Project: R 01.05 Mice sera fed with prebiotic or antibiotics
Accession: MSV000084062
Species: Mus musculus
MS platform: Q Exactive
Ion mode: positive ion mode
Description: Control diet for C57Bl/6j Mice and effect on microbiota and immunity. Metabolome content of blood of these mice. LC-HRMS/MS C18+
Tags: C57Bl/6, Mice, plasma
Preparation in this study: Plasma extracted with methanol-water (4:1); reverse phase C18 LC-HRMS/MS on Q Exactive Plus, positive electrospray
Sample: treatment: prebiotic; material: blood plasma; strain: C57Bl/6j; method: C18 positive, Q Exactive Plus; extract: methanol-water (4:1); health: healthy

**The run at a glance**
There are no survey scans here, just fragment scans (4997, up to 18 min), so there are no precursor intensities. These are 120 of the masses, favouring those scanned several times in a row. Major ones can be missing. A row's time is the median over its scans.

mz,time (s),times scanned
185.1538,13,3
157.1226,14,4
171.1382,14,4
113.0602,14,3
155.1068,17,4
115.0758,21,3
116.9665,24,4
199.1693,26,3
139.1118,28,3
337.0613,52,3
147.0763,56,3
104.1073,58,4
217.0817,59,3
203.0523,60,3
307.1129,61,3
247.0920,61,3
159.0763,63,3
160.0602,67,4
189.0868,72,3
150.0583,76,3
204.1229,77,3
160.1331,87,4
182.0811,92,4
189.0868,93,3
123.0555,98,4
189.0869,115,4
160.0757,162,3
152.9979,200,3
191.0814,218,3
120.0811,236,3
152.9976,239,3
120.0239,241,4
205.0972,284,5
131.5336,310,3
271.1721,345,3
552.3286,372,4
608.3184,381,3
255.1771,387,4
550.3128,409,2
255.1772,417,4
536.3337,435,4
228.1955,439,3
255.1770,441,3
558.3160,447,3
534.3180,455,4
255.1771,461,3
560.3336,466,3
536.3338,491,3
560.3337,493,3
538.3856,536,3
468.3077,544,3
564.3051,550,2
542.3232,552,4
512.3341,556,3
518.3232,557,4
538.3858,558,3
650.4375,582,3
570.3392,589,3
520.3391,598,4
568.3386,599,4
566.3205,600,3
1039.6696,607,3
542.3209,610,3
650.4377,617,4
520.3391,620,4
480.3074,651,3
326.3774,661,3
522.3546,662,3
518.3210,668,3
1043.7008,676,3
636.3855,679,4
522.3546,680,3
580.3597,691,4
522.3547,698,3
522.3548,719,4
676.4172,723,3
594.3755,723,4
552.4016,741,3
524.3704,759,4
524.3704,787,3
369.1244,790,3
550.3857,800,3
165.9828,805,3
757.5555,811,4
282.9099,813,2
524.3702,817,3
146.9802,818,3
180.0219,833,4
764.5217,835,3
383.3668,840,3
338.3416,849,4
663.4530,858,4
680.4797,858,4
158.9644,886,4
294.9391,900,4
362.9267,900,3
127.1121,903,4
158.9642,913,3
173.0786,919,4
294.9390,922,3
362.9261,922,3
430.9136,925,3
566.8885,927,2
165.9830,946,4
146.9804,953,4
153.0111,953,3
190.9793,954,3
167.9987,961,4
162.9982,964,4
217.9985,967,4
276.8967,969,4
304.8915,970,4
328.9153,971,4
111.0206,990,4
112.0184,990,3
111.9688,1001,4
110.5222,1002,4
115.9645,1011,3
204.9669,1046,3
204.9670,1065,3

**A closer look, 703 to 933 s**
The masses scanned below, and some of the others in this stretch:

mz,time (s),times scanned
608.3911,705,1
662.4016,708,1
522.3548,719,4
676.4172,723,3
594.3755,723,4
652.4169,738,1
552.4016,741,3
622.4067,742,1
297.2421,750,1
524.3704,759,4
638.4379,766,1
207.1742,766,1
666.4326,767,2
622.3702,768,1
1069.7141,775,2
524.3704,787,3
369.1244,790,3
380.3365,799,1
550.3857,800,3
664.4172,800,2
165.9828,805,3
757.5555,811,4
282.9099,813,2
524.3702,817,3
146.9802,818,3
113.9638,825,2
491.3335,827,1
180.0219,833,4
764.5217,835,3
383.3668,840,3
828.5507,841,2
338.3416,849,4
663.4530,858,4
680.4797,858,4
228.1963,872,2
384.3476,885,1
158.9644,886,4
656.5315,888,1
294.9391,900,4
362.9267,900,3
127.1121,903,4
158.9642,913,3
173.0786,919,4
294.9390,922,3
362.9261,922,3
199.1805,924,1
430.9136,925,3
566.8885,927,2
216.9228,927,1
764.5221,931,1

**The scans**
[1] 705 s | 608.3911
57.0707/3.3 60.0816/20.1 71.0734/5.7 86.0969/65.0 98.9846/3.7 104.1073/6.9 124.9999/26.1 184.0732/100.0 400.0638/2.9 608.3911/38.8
Tentatively the lipid PC 22:1;O (C30H58NO9P, [M+H]+). Estimated probability 0.80.
Fragment ions: 60.0816 C3H10N+; 86.0969 C5H12N+; 104.1073 C5H14NO+; 124.9999 C2H6O4P+; 184.0732 C5H15NO4P+; 608.3911 precursor

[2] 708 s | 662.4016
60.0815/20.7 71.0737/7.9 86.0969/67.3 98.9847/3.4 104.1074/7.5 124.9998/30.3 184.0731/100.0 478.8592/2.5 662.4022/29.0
Ion formula probably C33H61NO10P+.
Fragment ions: 60.0815 C3H10N+; 86.0969 C5H12N+; 104.1074 C5H14NO+; 124.9998 C2H6O4P+; 184.0731 C5H15NO4P+; 662.4022 precursor

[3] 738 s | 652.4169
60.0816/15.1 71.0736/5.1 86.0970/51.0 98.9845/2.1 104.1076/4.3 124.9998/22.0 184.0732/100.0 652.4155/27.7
Composition C32H63NO10P+; not identified further. Estimated probability 0.99.
Fragment ions: 60.0816 C3H10N+; 86.0970 C5H12N+; 104.1076 C5H14NO+; 124.9998 C2H6O4P+; 184.0732 C5H15NO4P+; 652.4155 precursor

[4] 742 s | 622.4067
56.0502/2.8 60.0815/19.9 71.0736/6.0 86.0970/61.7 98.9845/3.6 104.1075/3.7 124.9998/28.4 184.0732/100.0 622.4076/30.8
Likely the lipid PC 23:1;O (C31H60NO9P, [M+H]+). Estimated probability 0.78.
Fragment ions: 60.0815 C3H10N+; 86.0970 C5H12N+; 124.9998 C2H6O4P+; 184.0732 C5H15NO4P+; 622.4076 precursor

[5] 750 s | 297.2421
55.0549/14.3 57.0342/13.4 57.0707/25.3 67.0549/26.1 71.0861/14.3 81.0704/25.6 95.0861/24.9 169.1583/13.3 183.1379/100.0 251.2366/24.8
Composition C18H33O3+; not identified further. Estimated probability 1.00.
Fragment ions: 55.0549 C4H7+; 57.0342 C3H5O+; 57.0707 C4H9+; 67.0549 C5H7+; 71.0861 C5H11+; 81.0704 C6H9+; 95.0861 C7H11+; 169.1583 C11H21O+; 183.1379 C11H19O2+; 251.2366 C17H31O+

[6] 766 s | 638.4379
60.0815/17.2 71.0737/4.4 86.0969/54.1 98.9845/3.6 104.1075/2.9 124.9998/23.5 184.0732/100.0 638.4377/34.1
Composition C32H65NO9P+; not identified further. Estimated probability 0.98.
Fragment ions: 60.0815 C3H10N+; 86.0969 C5H12N+; 124.9998 C2H6O4P+; 184.0732 C5H15NO4P+; 638.4377 precursor

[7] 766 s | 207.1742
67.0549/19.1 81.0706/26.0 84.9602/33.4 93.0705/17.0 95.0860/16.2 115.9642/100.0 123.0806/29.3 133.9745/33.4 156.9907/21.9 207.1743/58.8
Composition C14H23O+; not identified further.

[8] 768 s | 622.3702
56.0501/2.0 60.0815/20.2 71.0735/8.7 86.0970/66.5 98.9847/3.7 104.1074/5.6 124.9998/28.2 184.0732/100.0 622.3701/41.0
Composition C30H57NO10P+; not identified further. Estimated probability 0.97.
Fragment ions: 60.0815 C3H10N+; 86.0970 C5H12N+; 104.1074 C5H14NO+; 124.9998 C2H6O4P+; 184.0732 C5H15NO4P+; 622.3701 precursor

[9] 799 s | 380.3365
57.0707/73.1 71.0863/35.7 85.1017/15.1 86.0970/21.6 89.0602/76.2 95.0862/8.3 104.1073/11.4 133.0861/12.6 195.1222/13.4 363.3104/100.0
Composition C20H46NO5+; not identified further. Estimated probability 1.00.
Fragment ions: 57.0707 C4H9+; 71.0863 C5H11+; 85.1017 C6H13+; 95.0862 C7H11+; 363.3104 C20H43O5+

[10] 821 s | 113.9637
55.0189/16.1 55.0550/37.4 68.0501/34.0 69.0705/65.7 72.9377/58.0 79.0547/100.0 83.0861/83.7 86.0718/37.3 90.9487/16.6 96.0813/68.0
No annotation.

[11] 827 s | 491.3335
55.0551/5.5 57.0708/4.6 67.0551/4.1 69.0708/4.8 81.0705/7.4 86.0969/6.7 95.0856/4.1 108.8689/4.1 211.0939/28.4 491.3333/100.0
Unknown.

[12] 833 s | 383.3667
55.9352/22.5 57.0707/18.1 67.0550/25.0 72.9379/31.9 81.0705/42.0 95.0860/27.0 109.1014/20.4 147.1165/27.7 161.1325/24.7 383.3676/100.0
Composition C28H47+; not identified further. Estimated probability 1.00. Class: Steroids and steroid derivatives.
Fragment ions: 57.0707 C4H9+; 67.0550 C5H7+; 81.0705 C6H9+; 95.0860 C7H11+; 109.1014 C8H13+; 147.1165 C11H15+; 161.1325 C12H17+; 383.3676 precursor
Structure candidates, most likely first: Campesterol, CC(C)C(C)CCC(C)C1CCC2C3CC=C4CC(O)CCC4(C)C3CCC12C as [M+H-H2O]+: 0.26; 6alpha-hydroxycampestanol, CC(C)C(C)CCC(C)C1CCC2C3CC(O)C4CC(O)CCC4(C)C3CCC12C as [M+H-2H2O]+: 0.04; none of these: 0.70

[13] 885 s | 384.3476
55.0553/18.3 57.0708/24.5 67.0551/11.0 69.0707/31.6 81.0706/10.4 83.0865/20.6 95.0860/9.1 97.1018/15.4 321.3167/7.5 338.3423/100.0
C23H46NO3+; most likely C23H45NO3 as [M+H]+. No structure assigned. Estimated probability 0.97.
Fragment ions: 55.0553 C4H7+; 57.0708 C4H9+; 67.0551 C5H7+; 69.0707 C5H9+; 81.0706 C6H9+; 83.0865 C6H11+; 95.0860 C7H11+; 97.1018 C7H13+; 321.3167 C22H41O+; 338.3423 C22H44NO+

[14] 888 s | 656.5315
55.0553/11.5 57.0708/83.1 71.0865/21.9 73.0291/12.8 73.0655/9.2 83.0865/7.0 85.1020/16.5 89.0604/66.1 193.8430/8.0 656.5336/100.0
[M+NH4]+ of C34H70O10; a weak lead is CCCCCCCCCCCCCCCCOCCOCCOCCOCCOCCOCCOCCOCCOCCO or something close to it. Estimated probability 0.67. Class: Organooxygen compounds.
Fragment ions: 55.0553 C4H7+; 57.0708 C4H9+; 71.0865 C5H11+; 73.0291 C3H5O2+; 73.0655 C4H9O+; 83.0865 C6H11+; 85.1020 C6H13+; 656.5336 precursor

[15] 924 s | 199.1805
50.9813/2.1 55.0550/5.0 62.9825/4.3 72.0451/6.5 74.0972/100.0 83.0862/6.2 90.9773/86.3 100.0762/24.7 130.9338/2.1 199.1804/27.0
Ion formula probably C11H23N2O+. Estimated probability 0.61.
Fragment ions: 55.0550 C4H7+; 72.0451 C3H6NO+; 74.0972 C4H12N+; 83.0862 C6H11+; 100.0762 C5H10NO+; 199.1804 precursor
Structure candidates for C11H22N2O [M+H]+, most likely first: 3-cyclohexyl-1,1-diethylurea, CCN(CC)C(=O)NC1CCCCC1: 0.49; none of these: 0.51

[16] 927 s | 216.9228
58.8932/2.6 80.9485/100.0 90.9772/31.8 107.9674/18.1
Reads as salt cluster ion (C2H2O4ClNa4+). Estimated probability 0.97.

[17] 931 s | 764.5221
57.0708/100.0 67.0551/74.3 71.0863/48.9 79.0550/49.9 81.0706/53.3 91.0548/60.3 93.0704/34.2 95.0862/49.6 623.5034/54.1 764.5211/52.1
Level 3: PE 38:6 | C43H74NO8P | [M+H]+.
Fragment ions: 57.0708 C4H9+; 67.0551 C5H7+; 71.0863 C5H11+; 79.0550 C6H7+; 81.0706 C6H9+; 91.0548 C7H7+; 93.0704 C7H9+; 95.0862 C7H11+; 764.5211 precursor

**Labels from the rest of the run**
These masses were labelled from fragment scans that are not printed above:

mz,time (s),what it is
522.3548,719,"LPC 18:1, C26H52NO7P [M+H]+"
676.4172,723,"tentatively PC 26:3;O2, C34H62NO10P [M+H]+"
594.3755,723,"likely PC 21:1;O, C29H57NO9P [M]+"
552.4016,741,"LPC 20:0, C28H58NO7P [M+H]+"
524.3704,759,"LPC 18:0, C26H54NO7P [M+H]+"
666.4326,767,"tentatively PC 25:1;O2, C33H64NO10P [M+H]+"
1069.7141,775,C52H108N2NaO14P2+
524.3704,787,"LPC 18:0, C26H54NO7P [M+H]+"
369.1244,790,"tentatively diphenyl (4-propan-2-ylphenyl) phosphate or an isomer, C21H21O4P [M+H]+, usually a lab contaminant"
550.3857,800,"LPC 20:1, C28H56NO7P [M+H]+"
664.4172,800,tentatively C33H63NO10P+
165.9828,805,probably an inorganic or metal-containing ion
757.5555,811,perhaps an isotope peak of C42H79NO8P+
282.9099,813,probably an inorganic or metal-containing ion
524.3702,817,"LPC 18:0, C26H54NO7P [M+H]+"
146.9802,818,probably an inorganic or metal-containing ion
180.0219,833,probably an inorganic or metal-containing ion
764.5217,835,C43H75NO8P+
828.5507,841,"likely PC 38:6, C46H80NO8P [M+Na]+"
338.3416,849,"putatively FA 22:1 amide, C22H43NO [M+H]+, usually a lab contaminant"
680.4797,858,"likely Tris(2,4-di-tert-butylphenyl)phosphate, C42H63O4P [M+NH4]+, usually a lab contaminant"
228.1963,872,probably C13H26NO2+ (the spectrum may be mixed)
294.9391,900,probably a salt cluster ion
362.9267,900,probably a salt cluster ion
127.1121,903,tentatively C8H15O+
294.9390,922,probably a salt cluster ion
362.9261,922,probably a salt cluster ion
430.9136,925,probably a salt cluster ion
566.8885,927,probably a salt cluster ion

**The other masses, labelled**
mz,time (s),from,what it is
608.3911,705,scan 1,"tentatively PC 22:1;O, C30H58NO9P [M+H]+"
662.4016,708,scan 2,tentatively C33H61NO10P+
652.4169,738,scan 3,C32H63NO10P+
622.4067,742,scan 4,"likely PC 23:1;O, C31H60NO9P [M+H]+"
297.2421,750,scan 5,C18H33O3+
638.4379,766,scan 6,C32H65NO9P+
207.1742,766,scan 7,probably C14H23O+
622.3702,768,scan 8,C30H57NO10P+
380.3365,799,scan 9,C20H46NO5+
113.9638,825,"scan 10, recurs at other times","unknown (perhaps background, or a peak's tail)"
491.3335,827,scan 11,unknown
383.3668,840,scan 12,C28H47+
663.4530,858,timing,"probably [M+H]+ of the molecule that gives 680.4797 (likely Tris(2,4-di-tert-butylphenyl)phosphate), usually a lab contaminant"
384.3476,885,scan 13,probably C23H45NO3 [M+H]+
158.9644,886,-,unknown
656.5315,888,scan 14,"tentatively CCCCCCCCCCCCCCCCOCCOCCOCCOCCOCCOCCOCCOCCOCCO or an isomer, C34H70O10 [M+NH4]+, usually a lab contaminant"
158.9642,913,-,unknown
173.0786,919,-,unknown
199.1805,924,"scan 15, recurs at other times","tentatively C11H23N2O+ (perhaps background, or a peak's tail)"
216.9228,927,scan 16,probably a salt cluster ion
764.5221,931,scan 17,"PE 38:6, C43H74NO8P [M+H]+"

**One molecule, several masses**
- At 858 s, 2 masses probably come from one molecule, likely Tris(2,4-di-tert-butylphenyl)phosphate (C42H63O4P), usually a lab contaminant: 680.4797 [M+NH4]+ and 663.4530 [M+H]+.